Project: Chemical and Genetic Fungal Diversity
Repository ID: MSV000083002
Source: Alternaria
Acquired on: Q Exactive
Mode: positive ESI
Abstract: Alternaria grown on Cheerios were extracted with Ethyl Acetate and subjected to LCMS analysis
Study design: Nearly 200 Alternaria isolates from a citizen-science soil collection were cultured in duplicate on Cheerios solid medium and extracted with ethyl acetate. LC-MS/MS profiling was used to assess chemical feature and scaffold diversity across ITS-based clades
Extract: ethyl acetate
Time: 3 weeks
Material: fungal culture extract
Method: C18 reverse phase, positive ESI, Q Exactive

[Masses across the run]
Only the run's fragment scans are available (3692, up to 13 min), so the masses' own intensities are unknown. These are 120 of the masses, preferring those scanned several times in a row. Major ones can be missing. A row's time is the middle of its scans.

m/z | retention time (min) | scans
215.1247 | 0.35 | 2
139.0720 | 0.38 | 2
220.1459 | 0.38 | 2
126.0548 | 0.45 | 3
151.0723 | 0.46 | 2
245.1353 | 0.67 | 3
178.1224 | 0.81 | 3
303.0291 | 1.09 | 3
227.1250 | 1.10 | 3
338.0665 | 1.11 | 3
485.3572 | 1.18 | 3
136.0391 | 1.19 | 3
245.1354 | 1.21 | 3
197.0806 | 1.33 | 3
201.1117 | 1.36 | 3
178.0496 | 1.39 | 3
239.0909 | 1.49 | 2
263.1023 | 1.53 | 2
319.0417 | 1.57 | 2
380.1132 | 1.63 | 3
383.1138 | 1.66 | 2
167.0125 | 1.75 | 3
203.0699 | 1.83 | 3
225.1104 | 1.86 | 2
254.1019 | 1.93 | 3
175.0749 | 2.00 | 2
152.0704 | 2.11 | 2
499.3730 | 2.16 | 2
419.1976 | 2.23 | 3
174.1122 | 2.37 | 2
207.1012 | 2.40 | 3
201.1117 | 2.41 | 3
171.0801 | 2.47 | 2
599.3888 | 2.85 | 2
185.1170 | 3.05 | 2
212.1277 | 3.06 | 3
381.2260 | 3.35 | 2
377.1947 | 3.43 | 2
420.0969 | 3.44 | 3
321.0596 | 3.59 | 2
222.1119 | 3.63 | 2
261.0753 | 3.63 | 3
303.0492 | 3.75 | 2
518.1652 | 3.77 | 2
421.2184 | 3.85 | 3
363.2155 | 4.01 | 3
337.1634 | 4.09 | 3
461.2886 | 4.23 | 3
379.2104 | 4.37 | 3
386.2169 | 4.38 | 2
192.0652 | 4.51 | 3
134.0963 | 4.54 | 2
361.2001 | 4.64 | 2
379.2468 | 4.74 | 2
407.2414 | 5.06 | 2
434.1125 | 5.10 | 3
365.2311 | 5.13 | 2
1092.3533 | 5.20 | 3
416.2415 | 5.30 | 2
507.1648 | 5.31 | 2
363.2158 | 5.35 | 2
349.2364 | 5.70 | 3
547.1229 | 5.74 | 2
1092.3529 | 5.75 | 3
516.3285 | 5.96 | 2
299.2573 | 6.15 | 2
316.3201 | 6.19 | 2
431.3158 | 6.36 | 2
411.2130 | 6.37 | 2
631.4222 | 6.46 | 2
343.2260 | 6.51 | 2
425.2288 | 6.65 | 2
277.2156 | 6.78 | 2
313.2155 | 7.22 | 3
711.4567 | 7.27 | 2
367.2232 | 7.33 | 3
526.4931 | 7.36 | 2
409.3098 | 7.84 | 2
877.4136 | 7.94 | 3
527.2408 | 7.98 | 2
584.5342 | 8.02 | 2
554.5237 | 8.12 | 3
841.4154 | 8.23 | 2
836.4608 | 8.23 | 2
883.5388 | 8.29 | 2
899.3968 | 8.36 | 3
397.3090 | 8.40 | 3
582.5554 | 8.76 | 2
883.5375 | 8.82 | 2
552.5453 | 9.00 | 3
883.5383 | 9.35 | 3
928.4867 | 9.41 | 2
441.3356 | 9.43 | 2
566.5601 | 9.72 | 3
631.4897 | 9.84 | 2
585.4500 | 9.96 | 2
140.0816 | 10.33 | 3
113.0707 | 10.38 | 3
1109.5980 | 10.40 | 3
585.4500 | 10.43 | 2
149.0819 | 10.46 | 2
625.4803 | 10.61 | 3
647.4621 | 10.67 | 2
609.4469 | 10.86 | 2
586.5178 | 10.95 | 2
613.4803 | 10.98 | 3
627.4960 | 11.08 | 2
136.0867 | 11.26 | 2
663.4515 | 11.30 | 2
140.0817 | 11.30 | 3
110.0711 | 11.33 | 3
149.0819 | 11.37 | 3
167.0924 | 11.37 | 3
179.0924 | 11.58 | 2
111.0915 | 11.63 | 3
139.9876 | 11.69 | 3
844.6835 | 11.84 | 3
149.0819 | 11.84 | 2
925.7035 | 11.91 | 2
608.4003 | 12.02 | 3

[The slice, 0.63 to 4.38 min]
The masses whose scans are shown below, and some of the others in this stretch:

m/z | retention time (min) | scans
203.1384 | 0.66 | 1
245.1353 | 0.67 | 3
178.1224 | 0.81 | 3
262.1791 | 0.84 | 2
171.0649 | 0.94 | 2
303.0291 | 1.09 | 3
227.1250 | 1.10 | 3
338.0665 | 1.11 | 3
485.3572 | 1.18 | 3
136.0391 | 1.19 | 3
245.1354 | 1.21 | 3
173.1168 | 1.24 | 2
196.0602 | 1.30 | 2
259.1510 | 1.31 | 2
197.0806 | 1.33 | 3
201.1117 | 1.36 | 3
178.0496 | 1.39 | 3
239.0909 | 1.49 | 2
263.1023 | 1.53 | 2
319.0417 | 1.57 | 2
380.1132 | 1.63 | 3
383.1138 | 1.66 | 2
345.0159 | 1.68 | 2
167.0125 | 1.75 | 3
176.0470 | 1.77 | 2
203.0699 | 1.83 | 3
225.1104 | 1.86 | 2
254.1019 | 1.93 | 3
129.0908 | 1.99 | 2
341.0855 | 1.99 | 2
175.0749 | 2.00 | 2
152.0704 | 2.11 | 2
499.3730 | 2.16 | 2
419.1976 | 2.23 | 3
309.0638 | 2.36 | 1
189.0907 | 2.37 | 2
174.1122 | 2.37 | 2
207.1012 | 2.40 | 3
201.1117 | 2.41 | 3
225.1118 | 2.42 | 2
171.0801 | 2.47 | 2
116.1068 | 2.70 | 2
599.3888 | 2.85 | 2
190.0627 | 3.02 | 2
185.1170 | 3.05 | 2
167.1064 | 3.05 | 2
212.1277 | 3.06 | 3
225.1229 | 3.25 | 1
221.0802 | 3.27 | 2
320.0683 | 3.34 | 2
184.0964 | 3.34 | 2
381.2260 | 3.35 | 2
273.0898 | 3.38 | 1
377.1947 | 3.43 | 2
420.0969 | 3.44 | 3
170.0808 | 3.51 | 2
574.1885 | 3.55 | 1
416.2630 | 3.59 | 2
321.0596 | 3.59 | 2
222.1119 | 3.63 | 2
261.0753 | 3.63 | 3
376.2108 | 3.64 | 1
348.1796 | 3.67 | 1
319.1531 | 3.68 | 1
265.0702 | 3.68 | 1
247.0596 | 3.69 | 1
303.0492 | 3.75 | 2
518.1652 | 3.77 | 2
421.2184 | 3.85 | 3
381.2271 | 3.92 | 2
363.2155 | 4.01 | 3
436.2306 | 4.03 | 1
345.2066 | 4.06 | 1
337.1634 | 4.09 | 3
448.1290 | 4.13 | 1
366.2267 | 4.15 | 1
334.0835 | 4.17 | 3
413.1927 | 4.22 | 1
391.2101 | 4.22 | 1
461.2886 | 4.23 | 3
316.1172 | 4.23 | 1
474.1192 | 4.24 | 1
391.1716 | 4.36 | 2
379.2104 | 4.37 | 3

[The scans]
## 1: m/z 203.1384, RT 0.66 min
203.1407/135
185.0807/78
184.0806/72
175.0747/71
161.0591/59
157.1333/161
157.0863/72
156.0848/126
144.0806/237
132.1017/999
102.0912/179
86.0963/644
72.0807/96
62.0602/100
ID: Likely formula C9H18N2O3 ([M+H]+, ion C9H19N2O3+). Estimated probability 0.94.
Chance of each structure for C9H18N2O3 [M+H]+:
  Ala-Leu, CC(C)CC(NC(=O)C(C)N)C(=O)O 0.35
  Ala-Ile, CCC(C)C(NC(=O)C(C)N)C(=O)O 0.22
  something else 0.43
Peak assignments:
  62.0602 C2H8NO+
  72.0807 C4H10N+
  86.0963 C5H12N+
  102.0912 C5H12NO+
  132.1017 C6H14NO2+ (C3H5NO lost)
  157.0863 C8H13O3+ (CH6N2 lost)
  157.1333 C8H17N2O+ (CH2O2 lost)
  203.1407 precursor

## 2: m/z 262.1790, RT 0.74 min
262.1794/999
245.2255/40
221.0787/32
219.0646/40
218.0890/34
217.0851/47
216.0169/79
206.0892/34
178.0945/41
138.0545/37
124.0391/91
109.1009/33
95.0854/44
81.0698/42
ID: Likely formula C16H23NO2 ([M+H]+, ion C16H24NO2+). This scan alone may not settle the call. Estimated probability 0.83.
Chance of each structure for C16H23NO2 [M+H]+:
  deoxy-PF1140, CC1CC(C)C2c3c(ccnc3O)OC(C)C2(C)C1 0.07
  C=CC1(C)CC(C)CC(C)C1c1c(O)cc[nH]c1=O 0.06
  CCC1CC(CC)C2C3CC(c4c(O)[nH]c(O)c43)C12 0.03
  something else 0.84
Peak assignments:
  81.0698 C6H9+
  95.0854 C7H11+
  109.1009 C8H13+
  124.0391 C6H6NO2+
  138.0545 C7H8NO2+
  262.1794 precursor

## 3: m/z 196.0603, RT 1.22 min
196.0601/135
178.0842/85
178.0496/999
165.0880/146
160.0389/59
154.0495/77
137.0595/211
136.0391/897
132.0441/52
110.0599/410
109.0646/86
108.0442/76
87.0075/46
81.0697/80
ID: Level 3: related to the [M+H]+ ion of DIBOA, O=C1C(O)Oc2ccccc2N1O, with +CH2 (+14.0157 Da). Likely C9H9NO4, observed as [M+H]+. The link is tentative.
Peak assignments:
  108.0442 C6H6NO+ (C3H4O3 lost)
  109.0646 C7H9O+ (C2HNO3 lost)
  132.0441 C8H6NO+ (CH2O2 + H2O lost)
  136.0391 C7H6NO2+ (C2H4O2 lost)
  137.0595 C8H9O2+ (CHNO2 lost)
  154.0495 C7H8NO3+ (C2H2O lost)
  178.0496 C9H8NO3+ (H2O lost)
  196.0601 precursor

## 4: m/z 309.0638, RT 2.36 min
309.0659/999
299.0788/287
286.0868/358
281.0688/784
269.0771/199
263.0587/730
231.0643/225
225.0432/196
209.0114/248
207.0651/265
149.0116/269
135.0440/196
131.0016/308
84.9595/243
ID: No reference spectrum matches. No confident formula. Mass differences fit CO to 281.0688, CH2O2 to 263.0587.

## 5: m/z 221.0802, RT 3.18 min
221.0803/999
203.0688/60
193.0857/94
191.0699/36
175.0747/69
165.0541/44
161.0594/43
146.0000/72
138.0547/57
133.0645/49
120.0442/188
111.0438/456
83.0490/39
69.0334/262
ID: Ion formula C12H13O4+; adduct and structure open. Estimated probability 0.99.
Peak assignments:
  69.0334 C4H5O+
  83.0490 C5H7O+
  111.0438 C6H7O2+
  133.0645 C9H9O+ (C3H4O3 lost)
  161.0594 C10H9O2+ (C2H4O2 lost)
  165.0541 C9H9O3+ (C3H4O lost)
  175.0747 C11H11O2+ (CH2O2 lost)
  191.0699 C11H11O3+ (CH2O lost)
  193.0857 C11H13O3+ (CO lost)
  221.0803 precursor

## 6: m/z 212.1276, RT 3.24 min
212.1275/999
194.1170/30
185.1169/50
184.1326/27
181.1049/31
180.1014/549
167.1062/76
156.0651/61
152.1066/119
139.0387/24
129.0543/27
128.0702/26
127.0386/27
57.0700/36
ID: Ion formula C11H18NO3+; adduct and structure open. Estimated probability 1.00.
Peak assignments:
  57.0700 C4H9+
  127.0386 C6H7O3+ (C5H11N lost)
  128.0702 C6H10NO2+ (C5H8O lost)
  129.0543 C6H9O3+ (C5H9N lost)
  139.0387 C7H7O3+ (C4H11N lost)
  152.1066 C9H14NO+ (C2H4O2 lost)
  156.0651 C7H10NO3+ (C4H8 lost)
  167.1062 C10H15O2+ (CH3NO lost)
  180.1014 C10H14NO2+ (CH4O lost)
  184.1326 C10H18NO2+ (CO lost)
  185.1169 C10H17O3+ (HCN lost)
  194.1170 C11H16NO2+ (H2O lost)
  212.1275 precursor

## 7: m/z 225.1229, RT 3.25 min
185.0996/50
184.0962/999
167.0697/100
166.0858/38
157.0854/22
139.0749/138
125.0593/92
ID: Best ion formula, uncertain: C11H17N2O3+. Estimated probability 0.51.
Peak assignments:
  125.0593 C7H9O2+
  139.0749 C8H11O2+ (C3H6N2O lost)
  167.0697 C9H11O3+ (C2H6N2 lost)
  184.0962 C9H14NO3+ (C2H3N lost)

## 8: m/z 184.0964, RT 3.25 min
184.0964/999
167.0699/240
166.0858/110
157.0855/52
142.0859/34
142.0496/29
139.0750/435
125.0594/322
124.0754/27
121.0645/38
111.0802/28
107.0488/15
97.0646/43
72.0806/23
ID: Ion formula C9H14NO3+; adduct and structure open. Estimated probability 1.00.
Peak assignments:
  72.0806 C4H10N+
  97.0646 C6H9O+ (C3H5NO2 lost)
  111.0802 C7H11O+ (C2H3NO2 lost)
  121.0645 C8H9O+ (CH5NO2 lost)
  124.0754 C7H10NO+ (C2H4O2 lost)
  125.0594 C7H9O2+ (C2H5NO lost)
  139.0750 C8H11O2+ (CH3NO lost)
  142.0496 C6H8NO3+ (C3H6 lost)
  142.0859 C7H12NO2+ (C2H2O lost)
  157.0855 C8H13O3+ (HCN lost)
  166.0858 C9H12NO2+ (H2O lost)
  167.0699 C9H11O3+ (NH3 lost)
  184.0964 precursor

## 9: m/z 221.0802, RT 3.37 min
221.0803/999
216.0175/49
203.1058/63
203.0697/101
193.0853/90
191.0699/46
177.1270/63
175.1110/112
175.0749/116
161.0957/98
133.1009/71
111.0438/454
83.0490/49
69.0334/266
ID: Ion formula C12H13O4+; adduct and structure open. Estimated probability 0.99.
Peak assignments:
  69.0334 C4H5O+
  83.0490 C5H7O+
  111.0438 C6H7O2+
  133.1009 C10H13+ (C2O4 lost)
  175.0749 C11H11O2+ (CH2O2 lost)
  191.0699 C11H11O3+ (CH2O lost)
  193.0853 C11H13O3+ (CO lost)
  203.0697 C12H11O3+ (H2O lost)
  221.0803 precursor

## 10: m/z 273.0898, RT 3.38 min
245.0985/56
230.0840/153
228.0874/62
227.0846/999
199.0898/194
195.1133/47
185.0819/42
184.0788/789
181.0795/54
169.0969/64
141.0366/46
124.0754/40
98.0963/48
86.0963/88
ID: Likely formula C11H16N2O4S ([M+H]+, ion C11H17N2O4S+). Estimated probability 0.75.
Peak assignments:
  86.0963 C5H12N+
  98.0963 C6H12N+
  141.0366 C7H9OS+
  169.0969 C8H13N2O2+
  181.0795 C9H13N2S+ (C2H4O4 lost)
  184.0788 C9H14NOS+ (C2H3NO3 lost)
  195.1133 C10H15N2O2+ (CH2O2S lost)
  199.0898 C9H15N2OS+ (C2H2O3 lost)
  227.0846 C10H15N2O2S+ (CH2O2 lost)
  230.0840 C10H16NO3S+ (HNCO lost)

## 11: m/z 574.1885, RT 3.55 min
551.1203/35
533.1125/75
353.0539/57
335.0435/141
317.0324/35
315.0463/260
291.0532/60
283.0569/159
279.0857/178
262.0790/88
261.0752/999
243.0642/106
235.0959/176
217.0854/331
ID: Best ion formula, uncertain: C28H32NO12+. Another ion of the same compound would help confirm this. Estimated probability 0.57.
Peak assignments:
  217.0854 C13H13O3+
  235.0959 C13H15O4+
  243.0642 C14H11O4+
  261.0752 C14H13O5+
  279.0857 C14H15O6+

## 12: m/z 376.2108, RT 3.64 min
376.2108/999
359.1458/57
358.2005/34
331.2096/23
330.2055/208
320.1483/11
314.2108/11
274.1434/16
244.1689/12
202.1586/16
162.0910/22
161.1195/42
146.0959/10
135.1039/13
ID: Best ion formula, uncertain: C21H30NO5+. Estimated probability 0.65.
Chance of each structure for C21H29NO5 [M+H]+:
  CCC1C2C(CCCN3C(C4CCC(=O)O4)CCC23)OC12C=C(C)C(=O)O2 0.20
  something else 0.80
Peak assignments:
  146.0959 C10H12N+
  161.1195 C11H15N+•
  162.0910 C10H12NO+
  202.1586 C14H20N+
  244.1689 C16H22NO+
  274.1434 C16H20NO3+
  314.2108 C20H28NO2+ (CH2O3 lost)
  320.1483 C17H22NO5+ (C4H8 lost)
  330.2055 C20H28NO3+ (CH2O2 lost)
  358.2005 C21H28NO4+ (H2O lost)
  376.2108 precursor

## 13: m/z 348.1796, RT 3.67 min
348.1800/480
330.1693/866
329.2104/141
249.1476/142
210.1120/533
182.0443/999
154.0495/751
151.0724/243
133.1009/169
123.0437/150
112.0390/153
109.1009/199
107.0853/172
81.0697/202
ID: Likely formula C19H25NO5 ([M+H]+, ion C19H26NO5+). Estimated probability 0.93.
Peak assignments:
  81.0697 C6H9+
  107.0853 C8H11+
  109.1009 C8H13+
  112.0390 C5H6NO2+
  123.0437 C7H7O2+
  133.1009 C10H13+
  154.0495 C7H8NO3+
  182.0443 C8H8NO4+
  210.1120 C11H16NO3+
  249.1476 C15H21O3+ (C4H5NO2 lost)
  330.1693 C19H24NO4+ (H2O lost)
  348.1800 precursor

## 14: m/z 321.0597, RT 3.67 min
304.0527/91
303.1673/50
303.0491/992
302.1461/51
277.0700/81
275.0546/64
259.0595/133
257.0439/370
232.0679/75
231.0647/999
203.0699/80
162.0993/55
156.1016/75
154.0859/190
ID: Likely formula C15H12O8 ([M+H]+, ion C15H13O8+). Estimated probability 0.97.
Peak assignments:
  203.0699 C12H11O3+
  231.0647 C13H11O4+ (C2H2O4 lost)
  257.0439 C14H9O5+ (CH2O2 + H2O lost)
  259.0595 C14H11O5+ (CH2O3 lost)
  275.0546 C14H11O6+ (CH2O2 lost)
  277.0700 C14H13O6+ (CO2 lost)
  303.0491 C15H11O7+ (H2O lost)

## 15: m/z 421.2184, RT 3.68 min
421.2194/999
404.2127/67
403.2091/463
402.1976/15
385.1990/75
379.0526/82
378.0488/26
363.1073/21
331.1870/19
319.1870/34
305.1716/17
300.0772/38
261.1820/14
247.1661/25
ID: Likely formula C21H34O7 ([M+Na]+, ion C21H34NaO7+). Estimated probability 0.95.
Peak assignments:
  247.1661 C14H24NaO2+
  319.1870 C17H28NaO4+
  403.2091 C21H32NaO6+ (H2O lost)
  421.2194 precursor

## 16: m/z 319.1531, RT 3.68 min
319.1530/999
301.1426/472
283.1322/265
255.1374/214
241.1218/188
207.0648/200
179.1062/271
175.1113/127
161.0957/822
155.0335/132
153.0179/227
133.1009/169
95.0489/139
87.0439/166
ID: Ion formula C18H23O5+; adduct and structure open. Estimated probability 1.00.
Peak assignments:
  87.0439 C4H7O2+
  95.0489 C6H7O+
  133.1009 C10H13+
  153.0179 C7H5O4+
  155.0335 C7H7O4+
  161.0957 C11H13O+
  175.1113 C12H15O+
  179.1062 C11H15O2+
  207.0648 C11H11O4+
  241.1218 C16H17O2+ (C2H6O3 lost)
  255.1374 C17H19O2+ (CH2O2 + H2O lost)
  283.1322 C18H19O3+ (2 H2O lost)
  301.1426 C18H21O4+ (H2O lost)
  319.1530 precursor

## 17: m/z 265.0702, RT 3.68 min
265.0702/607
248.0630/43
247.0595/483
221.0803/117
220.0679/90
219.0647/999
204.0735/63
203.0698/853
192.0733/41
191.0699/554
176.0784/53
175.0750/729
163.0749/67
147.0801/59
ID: Likely formula C13H12O6 ([M+H]+, ion C13H13O6+). Estimated probability 0.95.
Chance of each structure for C13H12O6 [M+H]+:
  COc1cc(O)c2c(c1)C1OC(=O)CC1(C)OC2=O 0.26
  something else 0.74
Peak assignments:
  147.0801 C10H11O+
  163.0749 C10H11O2+
  175.0750 C11H11O2+ (C2H2O4 lost)
  191.0699 C11H11O3+ (C2H2O3 lost)
  203.0698 C12H11O3+ (CH2O3 lost)
  219.0647 C12H11O4+ (CH2O2 lost)
  221.0803 C12H13O4+ (CO2 lost)
  247.0595 C13H11O5+ (H2O lost)
  265.0702 precursor

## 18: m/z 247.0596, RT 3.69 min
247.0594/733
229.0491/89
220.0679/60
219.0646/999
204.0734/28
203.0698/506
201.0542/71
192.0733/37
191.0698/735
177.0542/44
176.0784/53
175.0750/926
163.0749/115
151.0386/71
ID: Appears at about the same time as scan 17, and the two masses fit one molecule, C13H12O6, as [M+H]+ there and [M+H-H2O]+ here. So this ion is probably C13H11O5+.
Peak assignments:
  151.0386 C8H7O3+ (C5H4O2 lost)
  163.0749 C10H11O2+ (C3O3 lost)
  175.0750 C11H11O2+ (C2O3 lost)
  177.0542 C10H9O3+ (C3H2O2 lost)
  191.0698 C11H11O3+ (C2O2 lost)
  201.0542 C12H9O3+ (CH2O2 lost)
  203.0698 C12H11O3+ (CO2 lost)
  219.0646 C12H11O4+ (CO lost)
  229.0491 C13H9O4+ (H2O lost)
  247.0594 precursor

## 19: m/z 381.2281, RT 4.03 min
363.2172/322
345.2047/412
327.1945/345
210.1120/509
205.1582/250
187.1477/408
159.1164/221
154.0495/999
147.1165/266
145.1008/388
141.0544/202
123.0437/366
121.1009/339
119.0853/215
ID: Likely formula C21H32O6 ([M+H]+, ion C21H33O6+). Estimated probability 0.91.
Peak assignments:
  119.0853 C9H11+
  123.0437 C7H7O2+
  141.0544 C7H9O3+
  145.1008 C11H13+
  147.1165 C11H15+
  159.1164 C12H15+
  187.1477 C14H19+
  205.1582 C14H21O+
  327.1945 C21H27O3+ (3 H2O lost)
  345.2047 C21H29O4+ (2 H2O lost)

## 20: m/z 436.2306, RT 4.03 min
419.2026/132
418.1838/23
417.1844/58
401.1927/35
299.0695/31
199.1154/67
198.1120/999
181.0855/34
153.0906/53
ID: C21H35NNaO7+ fits the precursor's mass; [M+Na]+ of C21H35NO7. Structure not assigned.
Peak assignments:
  153.0906 C9H13O2+
  198.1120 C10H16NO3+
  419.2026 C21H32NaO7+ (NH3 lost)

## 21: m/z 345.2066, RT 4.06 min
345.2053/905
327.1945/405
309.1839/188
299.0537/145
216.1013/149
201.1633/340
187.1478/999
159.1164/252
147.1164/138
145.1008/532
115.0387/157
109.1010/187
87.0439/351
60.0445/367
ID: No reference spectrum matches. No confident formula. By mass alone: 159.1164 C12H15+, 147.1164 C11H15+, 145.1008 C11H13+, 115.0387 C5H7O3+, 109.1010 C8H13+, 87.0439 C4H7O2+, 60.0445 C2H6NO+.

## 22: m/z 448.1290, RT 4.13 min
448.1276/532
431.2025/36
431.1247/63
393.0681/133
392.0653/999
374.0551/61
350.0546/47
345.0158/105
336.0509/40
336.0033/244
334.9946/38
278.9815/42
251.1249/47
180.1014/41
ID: Reads as metal adduct ion. Estimated probability 0.50.

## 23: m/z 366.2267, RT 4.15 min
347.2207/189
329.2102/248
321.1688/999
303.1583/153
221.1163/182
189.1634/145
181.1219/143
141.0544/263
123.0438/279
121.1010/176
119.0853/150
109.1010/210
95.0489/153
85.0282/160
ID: Likely formula C20H28O5 ([M+NH4]+, ion C20H32NO5+). Estimated probability 0.76.
Peak assignments:
  85.0282 C4H5O2+
  95.0489 C6H7O+
  109.1010 C8H13+
  119.0853 C9H11+
  123.0438 C7H7O2+
  141.0544 C7H9O3+
  181.1219 C11H17O2+
  189.1634 C14H21+
  221.1163 C13H17O3+
  303.1583 C18H23O4+
  321.1688 C18H25O5+ (C2H7N lost)

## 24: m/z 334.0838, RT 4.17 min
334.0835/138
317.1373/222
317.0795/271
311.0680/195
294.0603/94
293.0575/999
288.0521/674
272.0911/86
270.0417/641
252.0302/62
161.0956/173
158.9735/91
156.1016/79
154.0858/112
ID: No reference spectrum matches. No confident formula. By mass alone: 154.0858 C8H12NO2+.

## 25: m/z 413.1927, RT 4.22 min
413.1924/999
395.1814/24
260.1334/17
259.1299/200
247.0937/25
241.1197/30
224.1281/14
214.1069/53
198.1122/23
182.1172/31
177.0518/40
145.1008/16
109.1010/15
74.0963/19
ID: Best ion formula, uncertain: C22H30NaO6+. Estimated probability 0.59.
Peak assignments:
  109.1010 C8H13+
  145.1008 C11H13+
  177.0518 C8H10NaO3+
  241.1197 C14H18NaO2+
  247.0937 C12H16NaO4+
  259.1299 C14H20NaO3+
  395.1814 C22H28NaO5+ (H2O lost)
  413.1924 precursor

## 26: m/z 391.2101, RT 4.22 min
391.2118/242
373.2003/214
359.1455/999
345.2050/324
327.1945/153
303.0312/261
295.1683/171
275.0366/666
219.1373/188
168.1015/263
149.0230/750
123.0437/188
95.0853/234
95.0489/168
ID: Likely formula C22H30O6 ([M+H]+, ion C22H31O6+). Estimated probability 0.78.
Peak assignments:
  95.0489 C6H7O+
  95.0853 C7H11+
  123.0437 C7H7O2+
  149.0230 C8H5O3+
  219.1373 C14H19O2+
  295.1683 C20H23O2+
  327.1945 C21H27O3+ (CH2O2 + H2O lost)
  345.2050 C21H29O4+ (CH2O2 lost)
  373.2003 C22H29O5+ (H2O lost)
  391.2118 precursor

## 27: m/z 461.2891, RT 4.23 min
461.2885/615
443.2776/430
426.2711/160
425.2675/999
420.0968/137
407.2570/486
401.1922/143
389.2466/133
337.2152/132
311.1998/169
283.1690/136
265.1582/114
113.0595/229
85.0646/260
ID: Likely formula C27H40O6 ([M+H]+, ion C27H41O6+). Estimated probability 0.78.
Peak assignments:
  85.0646 C5H9O+
  113.0595 C6H9O2+
  283.1690 C19H23O2+
  311.1998 C21H27O2+
  389.2466 C27H33O2+
  407.2570 C27H35O3+ (3 H2O lost)
  425.2675 C27H37O4+ (2 H2O lost)
  443.2776 C27H39O5+ (H2O lost)
  461.2885 precursor

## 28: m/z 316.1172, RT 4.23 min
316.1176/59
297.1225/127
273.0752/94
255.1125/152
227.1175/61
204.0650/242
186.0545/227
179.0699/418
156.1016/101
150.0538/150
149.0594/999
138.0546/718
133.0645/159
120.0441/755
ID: Likely formula C17H17NO5 ([M+H]+, ion C17H18NO5+). Estimated probability 0.73.
Peak assignments:
  120.0441 C7H6NO+
  133.0645 C9H9O+
  138.0546 C7H8NO2+
  149.0594 C9H9O2+
  150.0538 C8H8NO2+
  179.0699 C10H11O3+
  186.0545 C11H8NO2+
  204.0650 C11H10NO3+
  273.0752 C15H13O5+ (C2H5N lost)
  316.1176 precursor

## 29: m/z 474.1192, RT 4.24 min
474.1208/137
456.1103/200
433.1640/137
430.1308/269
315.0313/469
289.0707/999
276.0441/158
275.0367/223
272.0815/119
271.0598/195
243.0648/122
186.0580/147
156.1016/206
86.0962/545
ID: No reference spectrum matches. No confident formula. Mass differences fit CO2 to 430.1308. By mass alone: 156.1016 C8H14NO2+, 86.0962 C5H12N+. Often a marker: 86.0962 (leucine or isoleucine immonium); isomers are possible.

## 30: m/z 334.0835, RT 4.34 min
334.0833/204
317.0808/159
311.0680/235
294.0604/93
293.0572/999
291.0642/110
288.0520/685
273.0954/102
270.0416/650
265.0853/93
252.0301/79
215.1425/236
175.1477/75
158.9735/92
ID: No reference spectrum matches. No confident formula.

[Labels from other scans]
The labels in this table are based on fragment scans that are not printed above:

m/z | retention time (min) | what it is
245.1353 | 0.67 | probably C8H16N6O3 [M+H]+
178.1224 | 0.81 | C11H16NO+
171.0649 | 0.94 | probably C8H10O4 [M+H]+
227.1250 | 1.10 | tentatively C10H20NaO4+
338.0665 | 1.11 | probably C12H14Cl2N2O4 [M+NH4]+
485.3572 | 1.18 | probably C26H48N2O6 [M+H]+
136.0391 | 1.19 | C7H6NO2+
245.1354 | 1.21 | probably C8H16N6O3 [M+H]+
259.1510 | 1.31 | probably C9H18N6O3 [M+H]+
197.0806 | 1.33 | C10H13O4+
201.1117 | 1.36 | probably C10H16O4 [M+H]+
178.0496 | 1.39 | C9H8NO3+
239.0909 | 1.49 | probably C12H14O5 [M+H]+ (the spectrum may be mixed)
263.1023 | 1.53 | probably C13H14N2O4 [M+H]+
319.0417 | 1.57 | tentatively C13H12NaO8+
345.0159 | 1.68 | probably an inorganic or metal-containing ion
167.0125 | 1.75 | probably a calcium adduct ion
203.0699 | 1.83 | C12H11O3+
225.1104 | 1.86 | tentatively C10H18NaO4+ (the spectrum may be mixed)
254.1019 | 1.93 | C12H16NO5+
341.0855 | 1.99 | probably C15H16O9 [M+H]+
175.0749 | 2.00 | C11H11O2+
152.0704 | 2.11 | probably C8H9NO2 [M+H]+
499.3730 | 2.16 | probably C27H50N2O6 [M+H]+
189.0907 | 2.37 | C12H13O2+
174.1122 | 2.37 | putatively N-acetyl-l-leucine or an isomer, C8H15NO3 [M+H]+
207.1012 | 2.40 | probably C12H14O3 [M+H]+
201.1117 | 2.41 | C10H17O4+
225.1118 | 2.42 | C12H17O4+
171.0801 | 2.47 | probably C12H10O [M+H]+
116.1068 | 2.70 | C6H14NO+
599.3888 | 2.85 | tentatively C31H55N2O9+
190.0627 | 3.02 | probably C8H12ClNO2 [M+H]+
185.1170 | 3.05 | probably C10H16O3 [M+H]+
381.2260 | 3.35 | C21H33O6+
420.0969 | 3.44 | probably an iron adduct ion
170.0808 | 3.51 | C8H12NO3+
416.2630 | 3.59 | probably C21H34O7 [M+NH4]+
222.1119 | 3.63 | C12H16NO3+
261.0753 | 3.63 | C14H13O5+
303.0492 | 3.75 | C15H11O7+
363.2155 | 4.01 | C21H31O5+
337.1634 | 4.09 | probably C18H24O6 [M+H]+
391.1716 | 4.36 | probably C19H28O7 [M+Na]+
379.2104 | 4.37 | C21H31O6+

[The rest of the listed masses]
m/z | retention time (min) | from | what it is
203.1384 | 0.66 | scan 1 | probably C9H18N2O3 [M+H]+
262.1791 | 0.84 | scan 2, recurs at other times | probably C16H23NO2 [M+H]+ (perhaps background, or a peak's tail)
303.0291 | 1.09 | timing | probably [M+H-H2O]+ of the molecule that gives 338.0665 (C12H14Cl2N2O4)
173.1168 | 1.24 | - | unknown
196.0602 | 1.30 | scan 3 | probably C9H9NO4 [M+H]+
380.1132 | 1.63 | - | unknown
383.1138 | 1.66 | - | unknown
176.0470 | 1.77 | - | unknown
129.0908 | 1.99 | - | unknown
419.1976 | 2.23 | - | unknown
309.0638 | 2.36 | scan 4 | unknown
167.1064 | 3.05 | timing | probably [M+H-H2O]+ of the molecule that gives 185.1170 (C10H16O3)
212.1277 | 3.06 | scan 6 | C11H18NO3+
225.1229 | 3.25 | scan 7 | tentatively C11H17N2O3+
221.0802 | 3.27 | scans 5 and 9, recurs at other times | C12H13O4+ (perhaps background, or a peak's tail)
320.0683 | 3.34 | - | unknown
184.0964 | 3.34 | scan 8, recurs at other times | C9H14NO3+ (perhaps background, or a peak's tail)
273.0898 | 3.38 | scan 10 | probably C11H16N2O4S [M+H]+
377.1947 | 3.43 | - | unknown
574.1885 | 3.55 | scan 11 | tentatively C28H32NO12+
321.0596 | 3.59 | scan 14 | probably C15H12O8 [M+H]+
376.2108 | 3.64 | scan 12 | tentatively C21H30NO5+
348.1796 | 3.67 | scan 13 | probably C19H25NO5 [M+H]+
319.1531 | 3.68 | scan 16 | C18H23O5+
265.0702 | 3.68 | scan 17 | probably C13H12O6 [M+H]+
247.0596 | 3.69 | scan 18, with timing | probably [M+H-H2O]+ of the molecule that gives 265.0702 (C13H12O6)
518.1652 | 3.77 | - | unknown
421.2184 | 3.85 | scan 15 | probably C21H34O7 [M+Na]+
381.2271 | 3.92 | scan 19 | probably C21H32O6 [M+H]+
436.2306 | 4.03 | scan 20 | probably C21H35NO7 [M+Na]+
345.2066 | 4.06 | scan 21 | unknown
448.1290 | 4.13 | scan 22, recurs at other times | probably a metal adduct ion (perhaps background, or a peak's tail)
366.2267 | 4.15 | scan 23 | probably C20H28O5 [M+NH4]+
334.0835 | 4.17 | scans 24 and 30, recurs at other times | unknown (perhaps background, or a peak's tail)
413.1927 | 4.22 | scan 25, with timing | probably [M+Na]+ of the molecule that gives 391.2101 (C22H30O6)
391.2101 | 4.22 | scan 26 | probably C22H30O6 [M+H]+
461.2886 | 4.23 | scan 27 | probably C27H40O6 [M+H]+
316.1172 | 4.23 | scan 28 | probably C17H17NO5 [M+H]+
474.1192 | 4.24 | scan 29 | unknown

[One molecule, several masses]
- At 1.11 min, 2 masses probably come from one molecule, C12H14Cl2N2O4: 338.0665 [M+NH4]+ and 303.0291 [M+H-H2O]+.
- At 3.05 min, 2 masses probably come from one molecule, C10H16O3: 185.1170 [M+H]+ and 167.1064 [M+H-H2O]+.
- At 3.68 min, 2 masses probably come from one molecule, C13H12O6: 265.0702 [M+H]+ and 247.0596 [M+H-H2O]+.
- At 4.22 min, 2 masses probably come from one molecule, C22H30O6: 391.2101 [M+H]+ and 413.1927 [M+Na]+.